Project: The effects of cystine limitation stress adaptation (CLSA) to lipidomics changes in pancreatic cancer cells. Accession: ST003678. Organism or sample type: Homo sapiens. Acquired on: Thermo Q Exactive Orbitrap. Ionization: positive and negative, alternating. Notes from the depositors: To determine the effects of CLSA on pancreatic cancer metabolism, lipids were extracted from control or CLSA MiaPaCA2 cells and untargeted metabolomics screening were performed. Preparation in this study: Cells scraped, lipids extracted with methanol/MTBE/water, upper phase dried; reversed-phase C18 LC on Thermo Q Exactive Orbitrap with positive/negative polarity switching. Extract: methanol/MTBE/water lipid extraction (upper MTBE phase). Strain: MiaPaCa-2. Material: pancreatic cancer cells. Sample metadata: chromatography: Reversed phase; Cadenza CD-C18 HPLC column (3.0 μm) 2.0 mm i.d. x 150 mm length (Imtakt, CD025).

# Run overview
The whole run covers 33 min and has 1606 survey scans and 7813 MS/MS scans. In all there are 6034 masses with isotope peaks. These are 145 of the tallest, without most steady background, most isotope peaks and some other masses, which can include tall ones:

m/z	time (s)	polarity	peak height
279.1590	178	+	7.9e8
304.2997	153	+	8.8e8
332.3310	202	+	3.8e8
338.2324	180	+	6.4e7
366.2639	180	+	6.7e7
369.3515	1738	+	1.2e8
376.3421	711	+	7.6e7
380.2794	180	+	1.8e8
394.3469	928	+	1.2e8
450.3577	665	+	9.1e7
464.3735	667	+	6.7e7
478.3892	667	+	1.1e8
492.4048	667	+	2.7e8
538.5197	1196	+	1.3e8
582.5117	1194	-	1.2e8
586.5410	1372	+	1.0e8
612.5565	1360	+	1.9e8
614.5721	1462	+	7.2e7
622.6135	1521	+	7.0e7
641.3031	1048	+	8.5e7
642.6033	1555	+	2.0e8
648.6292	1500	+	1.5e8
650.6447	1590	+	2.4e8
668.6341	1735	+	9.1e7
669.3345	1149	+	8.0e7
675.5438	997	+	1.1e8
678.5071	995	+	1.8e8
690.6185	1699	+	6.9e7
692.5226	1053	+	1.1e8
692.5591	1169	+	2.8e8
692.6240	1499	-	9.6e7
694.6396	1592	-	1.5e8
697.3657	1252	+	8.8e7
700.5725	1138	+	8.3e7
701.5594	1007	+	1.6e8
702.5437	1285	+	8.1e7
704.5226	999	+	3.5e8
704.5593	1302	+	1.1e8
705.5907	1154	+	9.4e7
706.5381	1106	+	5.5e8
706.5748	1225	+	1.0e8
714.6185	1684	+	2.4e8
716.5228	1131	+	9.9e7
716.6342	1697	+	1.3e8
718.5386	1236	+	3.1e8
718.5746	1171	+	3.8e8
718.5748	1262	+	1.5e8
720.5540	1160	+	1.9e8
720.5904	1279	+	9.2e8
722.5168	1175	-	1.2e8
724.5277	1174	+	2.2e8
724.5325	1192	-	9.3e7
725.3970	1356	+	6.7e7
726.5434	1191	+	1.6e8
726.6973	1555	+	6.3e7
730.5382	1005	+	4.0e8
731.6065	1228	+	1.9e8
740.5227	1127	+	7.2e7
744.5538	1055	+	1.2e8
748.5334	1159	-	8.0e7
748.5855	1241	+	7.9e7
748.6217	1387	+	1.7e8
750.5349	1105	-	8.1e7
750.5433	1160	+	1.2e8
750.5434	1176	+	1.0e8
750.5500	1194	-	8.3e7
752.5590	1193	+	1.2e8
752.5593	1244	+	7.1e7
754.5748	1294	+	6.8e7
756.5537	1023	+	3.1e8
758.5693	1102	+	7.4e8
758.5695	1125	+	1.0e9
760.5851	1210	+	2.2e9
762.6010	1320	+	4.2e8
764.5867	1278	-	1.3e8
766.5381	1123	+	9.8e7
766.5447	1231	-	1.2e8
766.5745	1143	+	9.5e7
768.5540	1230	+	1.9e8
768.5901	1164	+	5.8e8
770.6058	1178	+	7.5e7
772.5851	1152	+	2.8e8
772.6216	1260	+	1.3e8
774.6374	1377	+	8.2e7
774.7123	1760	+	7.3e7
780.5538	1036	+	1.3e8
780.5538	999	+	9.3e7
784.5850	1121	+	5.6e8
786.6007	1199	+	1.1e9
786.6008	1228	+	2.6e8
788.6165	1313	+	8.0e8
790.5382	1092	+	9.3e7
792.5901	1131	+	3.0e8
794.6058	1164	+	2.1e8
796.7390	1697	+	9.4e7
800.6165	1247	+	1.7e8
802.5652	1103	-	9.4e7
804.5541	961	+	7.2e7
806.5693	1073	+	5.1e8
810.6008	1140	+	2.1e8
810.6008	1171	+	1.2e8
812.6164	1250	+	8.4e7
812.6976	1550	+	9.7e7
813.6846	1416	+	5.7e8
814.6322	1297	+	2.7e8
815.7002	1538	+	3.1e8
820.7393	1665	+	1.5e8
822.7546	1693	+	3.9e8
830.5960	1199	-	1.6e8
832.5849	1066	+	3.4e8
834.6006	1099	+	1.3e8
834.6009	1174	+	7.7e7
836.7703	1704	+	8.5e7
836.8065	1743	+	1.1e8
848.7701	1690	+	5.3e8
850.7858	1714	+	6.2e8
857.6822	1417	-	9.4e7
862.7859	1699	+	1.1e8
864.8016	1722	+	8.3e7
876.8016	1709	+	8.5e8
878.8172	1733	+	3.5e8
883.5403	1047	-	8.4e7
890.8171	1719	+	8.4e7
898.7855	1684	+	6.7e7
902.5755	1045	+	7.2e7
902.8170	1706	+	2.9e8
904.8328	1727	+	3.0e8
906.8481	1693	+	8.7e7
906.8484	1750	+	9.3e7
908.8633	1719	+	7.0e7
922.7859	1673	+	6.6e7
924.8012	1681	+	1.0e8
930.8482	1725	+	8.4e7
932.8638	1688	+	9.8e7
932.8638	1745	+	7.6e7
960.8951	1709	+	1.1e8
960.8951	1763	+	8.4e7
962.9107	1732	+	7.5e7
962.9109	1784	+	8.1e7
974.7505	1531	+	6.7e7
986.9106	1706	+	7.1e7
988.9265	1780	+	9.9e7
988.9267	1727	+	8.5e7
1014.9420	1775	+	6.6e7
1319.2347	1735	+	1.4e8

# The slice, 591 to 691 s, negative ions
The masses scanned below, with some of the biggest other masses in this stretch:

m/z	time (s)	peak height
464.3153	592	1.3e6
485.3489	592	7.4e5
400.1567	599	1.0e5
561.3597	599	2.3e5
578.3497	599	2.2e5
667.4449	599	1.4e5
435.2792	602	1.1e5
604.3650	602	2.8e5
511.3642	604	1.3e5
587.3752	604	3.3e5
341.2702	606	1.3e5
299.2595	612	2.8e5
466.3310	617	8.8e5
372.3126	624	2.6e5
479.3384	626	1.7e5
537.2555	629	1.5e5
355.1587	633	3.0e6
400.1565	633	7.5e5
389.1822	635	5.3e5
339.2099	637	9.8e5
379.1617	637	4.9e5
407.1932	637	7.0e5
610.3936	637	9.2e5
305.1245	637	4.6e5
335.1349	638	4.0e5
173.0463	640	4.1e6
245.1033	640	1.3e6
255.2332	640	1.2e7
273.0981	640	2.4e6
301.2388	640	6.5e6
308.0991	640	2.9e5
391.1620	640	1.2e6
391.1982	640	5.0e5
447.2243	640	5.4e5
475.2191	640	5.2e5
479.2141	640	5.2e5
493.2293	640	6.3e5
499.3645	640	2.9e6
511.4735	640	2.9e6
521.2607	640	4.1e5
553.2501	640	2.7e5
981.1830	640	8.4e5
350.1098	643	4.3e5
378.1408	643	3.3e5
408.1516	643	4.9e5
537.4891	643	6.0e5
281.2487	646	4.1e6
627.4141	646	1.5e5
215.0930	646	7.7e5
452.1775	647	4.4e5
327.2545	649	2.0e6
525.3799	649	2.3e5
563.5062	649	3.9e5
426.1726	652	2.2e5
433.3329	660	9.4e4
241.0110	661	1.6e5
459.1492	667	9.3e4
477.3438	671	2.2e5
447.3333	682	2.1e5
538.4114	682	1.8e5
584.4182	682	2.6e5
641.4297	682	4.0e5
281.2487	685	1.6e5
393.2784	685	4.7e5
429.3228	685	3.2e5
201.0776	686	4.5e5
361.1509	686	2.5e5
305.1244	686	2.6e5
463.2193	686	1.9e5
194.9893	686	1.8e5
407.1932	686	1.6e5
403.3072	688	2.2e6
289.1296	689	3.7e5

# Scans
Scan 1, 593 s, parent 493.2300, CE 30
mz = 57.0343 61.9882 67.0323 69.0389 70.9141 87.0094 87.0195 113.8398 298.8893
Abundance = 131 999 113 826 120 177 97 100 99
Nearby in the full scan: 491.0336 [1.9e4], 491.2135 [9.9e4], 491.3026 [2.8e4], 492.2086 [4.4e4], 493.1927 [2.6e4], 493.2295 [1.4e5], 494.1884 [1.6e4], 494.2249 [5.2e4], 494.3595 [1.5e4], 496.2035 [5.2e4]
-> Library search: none. No confident formula. Fragments with one fitting formula: 87.0094 C3H3O3-, 57.0343 C3H5O-.

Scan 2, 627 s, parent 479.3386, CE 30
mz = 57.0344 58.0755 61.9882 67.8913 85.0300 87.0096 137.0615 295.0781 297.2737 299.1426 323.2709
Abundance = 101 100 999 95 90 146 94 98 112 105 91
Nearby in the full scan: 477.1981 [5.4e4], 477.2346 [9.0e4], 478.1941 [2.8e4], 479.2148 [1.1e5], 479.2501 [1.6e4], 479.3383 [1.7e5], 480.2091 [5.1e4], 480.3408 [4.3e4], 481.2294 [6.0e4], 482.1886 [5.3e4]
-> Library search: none. No confident formula. Fragments with one fitting formula: 137.0615 C8H9O2-, 85.0300 C4H5O2-, 57.0344 C3H5O-.

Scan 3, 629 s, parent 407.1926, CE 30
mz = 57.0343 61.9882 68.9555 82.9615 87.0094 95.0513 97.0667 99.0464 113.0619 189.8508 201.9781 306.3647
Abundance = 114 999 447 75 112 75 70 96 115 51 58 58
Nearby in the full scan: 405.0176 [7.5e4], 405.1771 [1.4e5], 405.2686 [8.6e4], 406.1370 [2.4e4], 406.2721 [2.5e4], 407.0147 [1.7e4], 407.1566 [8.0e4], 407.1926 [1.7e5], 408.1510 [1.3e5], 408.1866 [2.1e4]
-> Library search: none. No confident formula. Fragments with one fitting formula: 87.0094 C3H3O3-, 57.0343 C3H5O-.

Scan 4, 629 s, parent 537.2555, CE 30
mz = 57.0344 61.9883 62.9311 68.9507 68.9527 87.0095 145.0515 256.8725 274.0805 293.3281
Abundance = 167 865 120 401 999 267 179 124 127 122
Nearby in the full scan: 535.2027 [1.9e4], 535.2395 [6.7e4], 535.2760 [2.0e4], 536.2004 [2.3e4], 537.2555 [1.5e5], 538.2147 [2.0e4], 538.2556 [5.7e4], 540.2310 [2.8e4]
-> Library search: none. No confident formula. Fragments with one fitting formula: 87.0095 C3H3O3-, 57.0344 C3H5O-.

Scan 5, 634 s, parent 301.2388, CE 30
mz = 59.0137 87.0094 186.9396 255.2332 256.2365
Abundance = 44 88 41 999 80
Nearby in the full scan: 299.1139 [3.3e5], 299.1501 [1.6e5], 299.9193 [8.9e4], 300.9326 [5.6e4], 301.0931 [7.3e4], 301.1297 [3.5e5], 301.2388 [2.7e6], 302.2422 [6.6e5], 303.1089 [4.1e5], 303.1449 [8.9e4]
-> Ion formula C17H33O4-; adduct and structure open. Estimated probability 1.00.
Peak formulas, by exact mass:
- 255.2332 C16H31O2- (CH2O2 lost)
- 87.0094 C3H3O3-
- 59.0137 C2H3O2-

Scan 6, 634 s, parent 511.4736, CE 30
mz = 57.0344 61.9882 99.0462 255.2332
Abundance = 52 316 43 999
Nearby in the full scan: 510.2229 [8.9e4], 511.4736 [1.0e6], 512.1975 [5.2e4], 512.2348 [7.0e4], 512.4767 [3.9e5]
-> Ion formula C32H63O4-; adduct and structure open. Estimated probability 0.99.
Peak formulas, by exact mass:
- 255.2332 C16H31O2-
- 99.0462 C5H7O2-
- 57.0344 C3H5O-

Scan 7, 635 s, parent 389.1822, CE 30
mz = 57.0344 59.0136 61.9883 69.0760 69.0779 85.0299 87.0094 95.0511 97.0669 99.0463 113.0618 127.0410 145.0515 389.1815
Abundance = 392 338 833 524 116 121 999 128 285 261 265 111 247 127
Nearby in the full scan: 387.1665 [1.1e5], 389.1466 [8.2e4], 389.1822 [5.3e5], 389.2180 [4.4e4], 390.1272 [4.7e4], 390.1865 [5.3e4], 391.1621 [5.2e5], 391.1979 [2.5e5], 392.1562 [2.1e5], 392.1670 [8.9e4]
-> Best ion formula, uncertain: C18H29O9-. Estimated probability 0.84.
Peak formulas, by exact mass:
- 389.1815 C18H29O9- (precursor)
- 145.0515 C6H9O4-
- 127.0410 C6H7O3-
- 113.0618 C6H9O2-
- 97.0669 C6H9O-
- 95.0511 C6H7O-
- 87.0094 C3H3O3-
- 85.0299 C4H5O2-
- 59.0136 C2H3O2-
- 57.0344 C3H5O-

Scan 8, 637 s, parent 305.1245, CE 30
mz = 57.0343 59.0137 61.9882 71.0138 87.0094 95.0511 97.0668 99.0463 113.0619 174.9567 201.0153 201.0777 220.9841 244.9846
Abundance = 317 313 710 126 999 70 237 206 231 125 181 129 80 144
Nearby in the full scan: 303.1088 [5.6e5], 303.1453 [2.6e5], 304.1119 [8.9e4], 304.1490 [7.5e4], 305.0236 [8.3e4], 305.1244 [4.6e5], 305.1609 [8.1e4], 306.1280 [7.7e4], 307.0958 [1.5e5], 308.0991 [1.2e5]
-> Ion formula C13H21O8-; adduct and structure open. This ion alone may not settle the call. Estimated probability 0.96.
Peak formulas, by exact mass:
- 201.0777 C9H13O5-
- 113.0619 C6H9O2-
- 97.0668 C6H9O-
- 95.0511 C6H7O-
- 87.0094 C3H3O3-
- 71.0138 C3H3O2-
- 59.0137 C2H3O2-
- 57.0343 C3H5O-

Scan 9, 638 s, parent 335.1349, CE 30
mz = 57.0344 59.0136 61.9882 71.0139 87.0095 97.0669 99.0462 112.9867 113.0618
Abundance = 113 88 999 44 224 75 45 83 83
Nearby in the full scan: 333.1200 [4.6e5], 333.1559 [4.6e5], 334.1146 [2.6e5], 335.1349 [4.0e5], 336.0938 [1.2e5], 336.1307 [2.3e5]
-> Best ion formula, uncertain: C14H23O9-. This ion alone may not settle the call. Some main peaks are unassigned, so the spectrum may be mixed.

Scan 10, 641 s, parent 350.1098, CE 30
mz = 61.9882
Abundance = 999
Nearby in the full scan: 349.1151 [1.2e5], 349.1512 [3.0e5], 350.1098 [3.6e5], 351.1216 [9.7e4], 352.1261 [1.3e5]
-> Formula only (level 4): ion C13H20NO10-; adduct uncertain.

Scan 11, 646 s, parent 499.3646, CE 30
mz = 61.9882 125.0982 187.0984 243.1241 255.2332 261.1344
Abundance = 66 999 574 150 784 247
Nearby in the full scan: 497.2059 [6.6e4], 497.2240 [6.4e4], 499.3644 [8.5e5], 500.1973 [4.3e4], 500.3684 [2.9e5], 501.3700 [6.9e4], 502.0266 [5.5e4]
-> Best ion formula, uncertain: C28H51O7-.
Peak formulas, by exact mass:
- 261.1344 C12H21O6-
- 255.2332 C16H31O2-
- 243.1241 C12H19O5-
- 187.0984 C9H15O4-
- 125.0982 C8H13O-

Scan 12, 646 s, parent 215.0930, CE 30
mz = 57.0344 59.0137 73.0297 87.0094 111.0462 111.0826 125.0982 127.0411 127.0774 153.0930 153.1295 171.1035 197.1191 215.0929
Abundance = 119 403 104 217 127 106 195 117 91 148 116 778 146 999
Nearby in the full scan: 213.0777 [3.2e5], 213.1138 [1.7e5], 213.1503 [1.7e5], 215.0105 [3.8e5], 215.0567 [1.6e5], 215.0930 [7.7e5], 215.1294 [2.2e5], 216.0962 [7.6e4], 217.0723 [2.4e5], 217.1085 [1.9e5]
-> Best ion formula, uncertain: C10H15O5-. Estimated probability 0.84. The spectrum may be mixed.
Peak formulas, by exact mass:
- 215.0929 C10H15O5- (precursor)
- 171.1035 C9H15O3- (CO2 lost)
- 153.0930 C9H13O2- (CH2O3 lost)
- 127.0774 C7H11O2- (C3H4O3 lost)
- 127.0411 C6H7O3- (C4H8O2 lost)
- 125.0982 C8H13O- (C2H2O4 lost)
- 111.0826 C7H11O-
- 111.0462 C6H7O2-
- 87.0094 C3H3O3-
- 73.0297 C3H5O2-
- 59.0137 C2H3O2-
- 57.0344 C3H5O-

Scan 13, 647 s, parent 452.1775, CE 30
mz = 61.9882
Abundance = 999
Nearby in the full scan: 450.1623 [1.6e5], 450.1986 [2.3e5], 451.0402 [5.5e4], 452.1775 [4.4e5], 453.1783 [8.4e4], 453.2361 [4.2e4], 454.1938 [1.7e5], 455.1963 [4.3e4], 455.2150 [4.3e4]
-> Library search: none. Ranked ion formulas (unconfirmed): C18H30NO12-, score 0.85.

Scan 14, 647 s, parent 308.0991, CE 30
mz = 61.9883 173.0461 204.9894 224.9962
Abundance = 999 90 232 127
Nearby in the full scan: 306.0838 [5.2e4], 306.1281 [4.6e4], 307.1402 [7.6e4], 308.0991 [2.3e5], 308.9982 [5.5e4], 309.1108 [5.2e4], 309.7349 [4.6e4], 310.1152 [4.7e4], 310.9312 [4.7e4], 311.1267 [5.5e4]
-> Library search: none. Ranked ion formulas (unconfirmed): C11H18NO9-, score 0.77; C12H22NO4S2-, score 0.09.

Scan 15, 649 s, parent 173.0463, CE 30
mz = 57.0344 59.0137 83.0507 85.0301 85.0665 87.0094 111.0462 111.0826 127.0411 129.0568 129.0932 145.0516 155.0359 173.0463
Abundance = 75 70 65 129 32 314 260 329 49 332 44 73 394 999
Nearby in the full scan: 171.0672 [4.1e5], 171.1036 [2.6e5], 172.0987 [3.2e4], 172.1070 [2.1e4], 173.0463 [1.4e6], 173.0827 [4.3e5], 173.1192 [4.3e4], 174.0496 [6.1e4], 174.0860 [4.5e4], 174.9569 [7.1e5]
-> Ion formula C7H9O5-; adduct and structure open. Estimated probability 0.91.
Peak formulas, by exact mass:
- 173.0463 C7H9O5- (precursor)
- 155.0359 C7H7O4- (H2O lost)
- 145.0516 C6H9O4- (CO lost)
- 129.0568 C6H9O3- (CO2 lost)
- 127.0411 C6H7O3- (CH2O2 lost)
- 111.0462 C6H7O2- (CH2O3 lost)
- 87.0094 C3H3O3- (C4H6O2 lost)
- 85.0665 C5H9O- (C2O4 lost)
- 85.0301 C4H5O2- (C3H4O3 lost)
- 83.0507 C5H7O- (C2H2O4 lost)
- 59.0137 C2H3O2-
- 57.0344 C3H5O-

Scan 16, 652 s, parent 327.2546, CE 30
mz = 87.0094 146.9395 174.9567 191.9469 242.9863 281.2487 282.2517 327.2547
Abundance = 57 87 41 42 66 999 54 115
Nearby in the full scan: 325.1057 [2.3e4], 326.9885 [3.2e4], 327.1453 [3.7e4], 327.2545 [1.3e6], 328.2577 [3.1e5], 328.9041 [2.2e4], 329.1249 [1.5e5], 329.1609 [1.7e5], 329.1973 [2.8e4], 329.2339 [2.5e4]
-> Ion formula C19H35O4-; adduct and structure open. Estimated probability 0.93.
Peak formulas, by exact mass:
- 327.2547 C19H35O4- (precursor)
- 281.2487 C18H33O2- (CH2O2 lost)
- 87.0094 C3H3O3-

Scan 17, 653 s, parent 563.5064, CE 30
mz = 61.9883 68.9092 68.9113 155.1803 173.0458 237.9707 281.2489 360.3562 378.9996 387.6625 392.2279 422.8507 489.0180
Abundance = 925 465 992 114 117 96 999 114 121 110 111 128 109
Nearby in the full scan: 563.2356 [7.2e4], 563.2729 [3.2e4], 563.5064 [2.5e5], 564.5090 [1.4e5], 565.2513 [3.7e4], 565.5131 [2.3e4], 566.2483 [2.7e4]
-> Possibly a dimer of the ion at 281.2489. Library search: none. No confident formula. Fragments with one fitting formula: 173.0458 C7H9O5-, 155.1803 C11H23-.

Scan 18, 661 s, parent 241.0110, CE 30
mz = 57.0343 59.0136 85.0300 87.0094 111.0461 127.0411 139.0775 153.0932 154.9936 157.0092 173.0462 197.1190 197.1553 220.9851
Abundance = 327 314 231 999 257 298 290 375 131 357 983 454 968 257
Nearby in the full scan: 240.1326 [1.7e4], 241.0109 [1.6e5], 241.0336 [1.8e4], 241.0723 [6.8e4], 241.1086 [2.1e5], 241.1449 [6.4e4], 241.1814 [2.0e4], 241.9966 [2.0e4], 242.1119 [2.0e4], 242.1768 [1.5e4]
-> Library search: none. No confident formula. Fragments with one fitting formula: 87.0094 C3H3O3-, 85.0300 C4H5O2-, 59.0136 C2H3O2-, 57.0343 C3H5O-. The spectrum may be mixed.

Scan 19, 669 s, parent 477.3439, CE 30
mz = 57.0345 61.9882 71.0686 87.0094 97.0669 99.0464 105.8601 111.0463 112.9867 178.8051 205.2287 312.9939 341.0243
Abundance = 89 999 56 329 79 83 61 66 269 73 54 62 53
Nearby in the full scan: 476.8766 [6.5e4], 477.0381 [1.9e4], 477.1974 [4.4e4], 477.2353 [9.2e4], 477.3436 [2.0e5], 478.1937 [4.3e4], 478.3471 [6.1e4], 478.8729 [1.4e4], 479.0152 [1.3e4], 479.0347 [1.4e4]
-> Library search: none. No confident formula. Fragments with one fitting formula: 87.0094 C3H3O3-, 57.0345 C3H5O-. The spectrum may be mixed.

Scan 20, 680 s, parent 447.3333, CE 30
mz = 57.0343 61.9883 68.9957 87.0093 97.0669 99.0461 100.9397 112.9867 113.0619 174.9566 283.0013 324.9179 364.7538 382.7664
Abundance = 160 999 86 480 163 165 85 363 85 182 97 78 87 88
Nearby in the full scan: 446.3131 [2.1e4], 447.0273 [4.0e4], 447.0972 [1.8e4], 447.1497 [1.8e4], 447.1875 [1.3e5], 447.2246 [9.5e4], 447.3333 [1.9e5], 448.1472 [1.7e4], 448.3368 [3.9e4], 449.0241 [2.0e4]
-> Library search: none. No confident formula. Fragments with one fitting formula: 87.0093 C3H3O3-, 57.0343 C3H5O-. The spectrum may be mixed.

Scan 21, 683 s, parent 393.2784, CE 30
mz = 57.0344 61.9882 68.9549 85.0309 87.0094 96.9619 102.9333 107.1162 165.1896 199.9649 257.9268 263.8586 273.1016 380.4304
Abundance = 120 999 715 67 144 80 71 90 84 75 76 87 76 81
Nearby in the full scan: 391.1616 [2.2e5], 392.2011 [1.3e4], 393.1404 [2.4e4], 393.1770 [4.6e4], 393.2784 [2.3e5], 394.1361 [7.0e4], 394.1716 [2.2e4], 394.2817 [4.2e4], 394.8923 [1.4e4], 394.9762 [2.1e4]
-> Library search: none. No confident formula. Fragments with one fitting formula: 87.0094 C3H3O3-, 57.0344 C3H5O-.

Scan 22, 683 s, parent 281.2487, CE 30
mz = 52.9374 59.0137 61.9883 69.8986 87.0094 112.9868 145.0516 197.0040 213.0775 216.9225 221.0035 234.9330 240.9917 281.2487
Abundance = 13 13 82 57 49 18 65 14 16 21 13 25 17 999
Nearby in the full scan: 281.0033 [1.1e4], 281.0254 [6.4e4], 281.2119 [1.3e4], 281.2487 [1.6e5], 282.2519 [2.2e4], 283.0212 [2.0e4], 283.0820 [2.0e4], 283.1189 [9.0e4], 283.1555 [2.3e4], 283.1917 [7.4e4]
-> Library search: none. No confident formula. Fragments with one fitting formula: 59.0137 C2H3O2-.

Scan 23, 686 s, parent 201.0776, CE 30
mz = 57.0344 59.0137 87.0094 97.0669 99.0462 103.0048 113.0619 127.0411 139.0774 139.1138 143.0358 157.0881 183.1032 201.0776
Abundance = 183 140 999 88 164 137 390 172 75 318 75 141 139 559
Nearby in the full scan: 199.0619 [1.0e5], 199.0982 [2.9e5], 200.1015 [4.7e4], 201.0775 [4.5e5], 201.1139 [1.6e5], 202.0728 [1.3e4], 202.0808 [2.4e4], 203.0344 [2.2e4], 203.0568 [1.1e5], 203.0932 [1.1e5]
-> Best ion formula, uncertain: C9H13O5-. Estimated probability 0.85.
Peak formulas, by exact mass:
- 201.0776 C9H13O5- (precursor)
- 157.0881 C8H13O3- (CO2 lost)
- 143.0358 C6H7O4- (C3H6O lost)
- 139.0774 C8H11O2- (CH2O3 lost)
- 127.0411 C6H7O3- (C3H6O2 lost)
- 113.0619 C6H9O2- (C3H4O3 lost)
- 103.0048 C3H3O4- (C6H10O lost)
- 99.0462 C5H7O2-
- 97.0669 C6H9O-
- 87.0094 C3H3O3-
- 59.0137 C2H3O2-
- 57.0344 C3H5O-

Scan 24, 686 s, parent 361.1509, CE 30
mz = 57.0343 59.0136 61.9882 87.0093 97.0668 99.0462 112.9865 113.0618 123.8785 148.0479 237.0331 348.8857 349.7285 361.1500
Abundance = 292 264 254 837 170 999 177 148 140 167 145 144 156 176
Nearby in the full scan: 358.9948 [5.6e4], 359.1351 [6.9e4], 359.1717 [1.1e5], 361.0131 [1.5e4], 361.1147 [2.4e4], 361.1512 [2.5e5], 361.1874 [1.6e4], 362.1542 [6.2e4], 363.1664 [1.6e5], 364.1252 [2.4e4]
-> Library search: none. No confident formula. Fragments with one fitting formula: 87.0093 C3H3O3-, 59.0136 C2H3O2-, 57.0343 C3H5O-.

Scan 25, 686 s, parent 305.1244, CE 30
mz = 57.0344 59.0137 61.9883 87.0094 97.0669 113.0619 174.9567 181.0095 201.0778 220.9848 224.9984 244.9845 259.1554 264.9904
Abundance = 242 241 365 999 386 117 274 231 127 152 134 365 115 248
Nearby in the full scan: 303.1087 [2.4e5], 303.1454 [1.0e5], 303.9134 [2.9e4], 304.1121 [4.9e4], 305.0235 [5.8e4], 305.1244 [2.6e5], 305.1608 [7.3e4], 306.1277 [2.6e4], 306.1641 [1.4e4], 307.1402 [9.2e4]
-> Best ion formula, uncertain: C13H21O8-. This ion alone may not settle the call. Estimated probability 0.81.
Peak formulas, by exact mass:
- 201.0778 C9H13O5-
- 113.0619 C6H9O2-
- 97.0669 C6H9O-
- 87.0094 C3H3O3-
- 59.0137 C2H3O2-
- 57.0344 C3H5O-

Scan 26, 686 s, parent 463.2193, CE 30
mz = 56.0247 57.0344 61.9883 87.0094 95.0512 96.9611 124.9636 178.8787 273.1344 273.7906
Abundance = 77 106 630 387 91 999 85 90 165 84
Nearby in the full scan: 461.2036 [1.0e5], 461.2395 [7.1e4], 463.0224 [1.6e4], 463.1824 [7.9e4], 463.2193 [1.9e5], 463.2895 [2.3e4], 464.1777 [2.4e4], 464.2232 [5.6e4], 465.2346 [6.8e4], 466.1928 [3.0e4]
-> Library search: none. No confident formula. Fragments with one fitting formula: 87.0094 C3H3O3-, 57.0344 C3H5O-.

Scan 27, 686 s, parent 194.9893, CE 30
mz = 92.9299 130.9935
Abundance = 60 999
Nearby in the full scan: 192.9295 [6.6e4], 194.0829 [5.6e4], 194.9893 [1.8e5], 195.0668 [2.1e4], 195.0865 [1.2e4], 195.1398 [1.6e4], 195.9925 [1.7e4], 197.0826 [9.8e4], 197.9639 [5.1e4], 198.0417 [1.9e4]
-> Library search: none. Ranked ion formulas (unconfirmed): C5H8O4PS-, score 0.09.

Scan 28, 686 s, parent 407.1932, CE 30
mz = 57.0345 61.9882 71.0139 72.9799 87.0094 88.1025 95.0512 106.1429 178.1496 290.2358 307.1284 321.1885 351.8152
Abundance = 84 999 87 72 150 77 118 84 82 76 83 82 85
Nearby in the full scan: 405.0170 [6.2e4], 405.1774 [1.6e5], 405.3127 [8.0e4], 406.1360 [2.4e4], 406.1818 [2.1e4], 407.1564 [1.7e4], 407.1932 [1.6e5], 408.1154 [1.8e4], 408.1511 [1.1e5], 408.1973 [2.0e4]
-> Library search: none. No confident formula. Fragments with one fitting formula: 87.0094 C3H3O3-, 71.0139 C3H3O2-, 57.0345 C3H5O-.

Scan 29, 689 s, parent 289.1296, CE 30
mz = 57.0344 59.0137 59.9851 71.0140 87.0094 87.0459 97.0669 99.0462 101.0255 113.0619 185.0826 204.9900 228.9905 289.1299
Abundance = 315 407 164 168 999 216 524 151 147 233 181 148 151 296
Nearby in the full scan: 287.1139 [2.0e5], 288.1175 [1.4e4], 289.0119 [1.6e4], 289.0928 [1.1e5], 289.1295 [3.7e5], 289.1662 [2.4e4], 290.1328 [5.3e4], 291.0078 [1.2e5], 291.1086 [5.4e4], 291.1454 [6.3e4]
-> Best ion formula, uncertain: C13H21O7-. Estimated probability 0.72.
Peak formulas, by exact mass:
- 289.1299 C13H21O7- (precursor)
- 185.0826 C9H13O4-
- 113.0619 C6H9O2-
- 101.0255 C4H5O3-
- 99.0462 C5H7O2-
- 97.0669 C6H9O-
- 87.0459 C4H7O2-
- 87.0094 C3H3O3-
- 71.0140 C3H3O2-
- 59.0137 C2H3O2-
- 57.0344 C3H5O-

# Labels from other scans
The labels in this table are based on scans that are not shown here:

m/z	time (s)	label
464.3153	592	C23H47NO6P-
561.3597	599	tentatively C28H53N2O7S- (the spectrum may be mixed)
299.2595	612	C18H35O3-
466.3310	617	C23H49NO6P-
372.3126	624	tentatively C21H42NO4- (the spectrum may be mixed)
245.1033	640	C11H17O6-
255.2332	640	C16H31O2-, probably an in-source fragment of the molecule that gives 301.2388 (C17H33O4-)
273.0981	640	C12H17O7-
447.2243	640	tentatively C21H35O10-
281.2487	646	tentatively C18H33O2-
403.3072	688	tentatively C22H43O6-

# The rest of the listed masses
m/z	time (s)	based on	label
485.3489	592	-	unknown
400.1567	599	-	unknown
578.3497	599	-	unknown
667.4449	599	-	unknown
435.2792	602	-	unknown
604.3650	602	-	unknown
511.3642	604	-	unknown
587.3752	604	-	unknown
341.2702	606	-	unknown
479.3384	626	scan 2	unknown
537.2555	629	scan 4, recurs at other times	unknown (perhaps background, or a peak's tail)
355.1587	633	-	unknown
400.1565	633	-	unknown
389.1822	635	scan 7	tentatively C18H29O9-
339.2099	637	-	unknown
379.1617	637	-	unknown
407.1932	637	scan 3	unknown
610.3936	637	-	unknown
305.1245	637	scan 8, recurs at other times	probably C13H21O8- (perhaps background, or a peak's tail)
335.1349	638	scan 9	tentatively C14H23O9- (the spectrum may be mixed)
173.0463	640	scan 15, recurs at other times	C7H9O5- (perhaps background, or a peak's tail)
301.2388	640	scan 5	C17H33O4-
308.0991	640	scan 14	unknown
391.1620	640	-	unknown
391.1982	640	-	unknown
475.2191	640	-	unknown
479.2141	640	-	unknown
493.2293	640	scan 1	unknown
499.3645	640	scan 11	tentatively C28H51O7-
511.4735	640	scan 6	C32H63O4-
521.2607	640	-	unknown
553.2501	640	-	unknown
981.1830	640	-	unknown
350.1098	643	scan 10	C13H20NO10-
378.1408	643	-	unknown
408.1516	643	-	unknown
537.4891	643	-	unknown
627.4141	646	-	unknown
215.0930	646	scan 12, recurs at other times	tentatively C10H15O5- (the spectrum may be mixed) (perhaps background, or a peak's tail)
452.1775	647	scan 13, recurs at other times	unknown (perhaps background, or a peak's tail)
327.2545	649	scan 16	C19H35O4-
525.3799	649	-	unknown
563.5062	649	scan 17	unknown
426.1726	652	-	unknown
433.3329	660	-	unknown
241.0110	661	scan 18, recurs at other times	unknown (perhaps background, or a peak's tail)
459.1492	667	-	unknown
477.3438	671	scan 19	unknown
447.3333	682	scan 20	unknown
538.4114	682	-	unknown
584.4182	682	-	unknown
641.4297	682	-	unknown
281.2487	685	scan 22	unknown
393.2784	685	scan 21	unknown
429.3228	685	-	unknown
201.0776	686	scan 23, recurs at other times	tentatively C9H13O5- (perhaps background, or a peak's tail)
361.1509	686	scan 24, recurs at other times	unknown (perhaps background, or a peak's tail)
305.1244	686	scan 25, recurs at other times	tentatively C13H21O8- (perhaps background, or a peak's tail)
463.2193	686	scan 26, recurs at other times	unknown (perhaps background, or a peak's tail)
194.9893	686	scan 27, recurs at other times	unknown (perhaps background, or a peak's tail)
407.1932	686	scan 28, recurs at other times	unknown (perhaps background, or a peak's tail)
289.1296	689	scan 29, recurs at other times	tentatively C13H21O7- (perhaps background, or a peak's tail)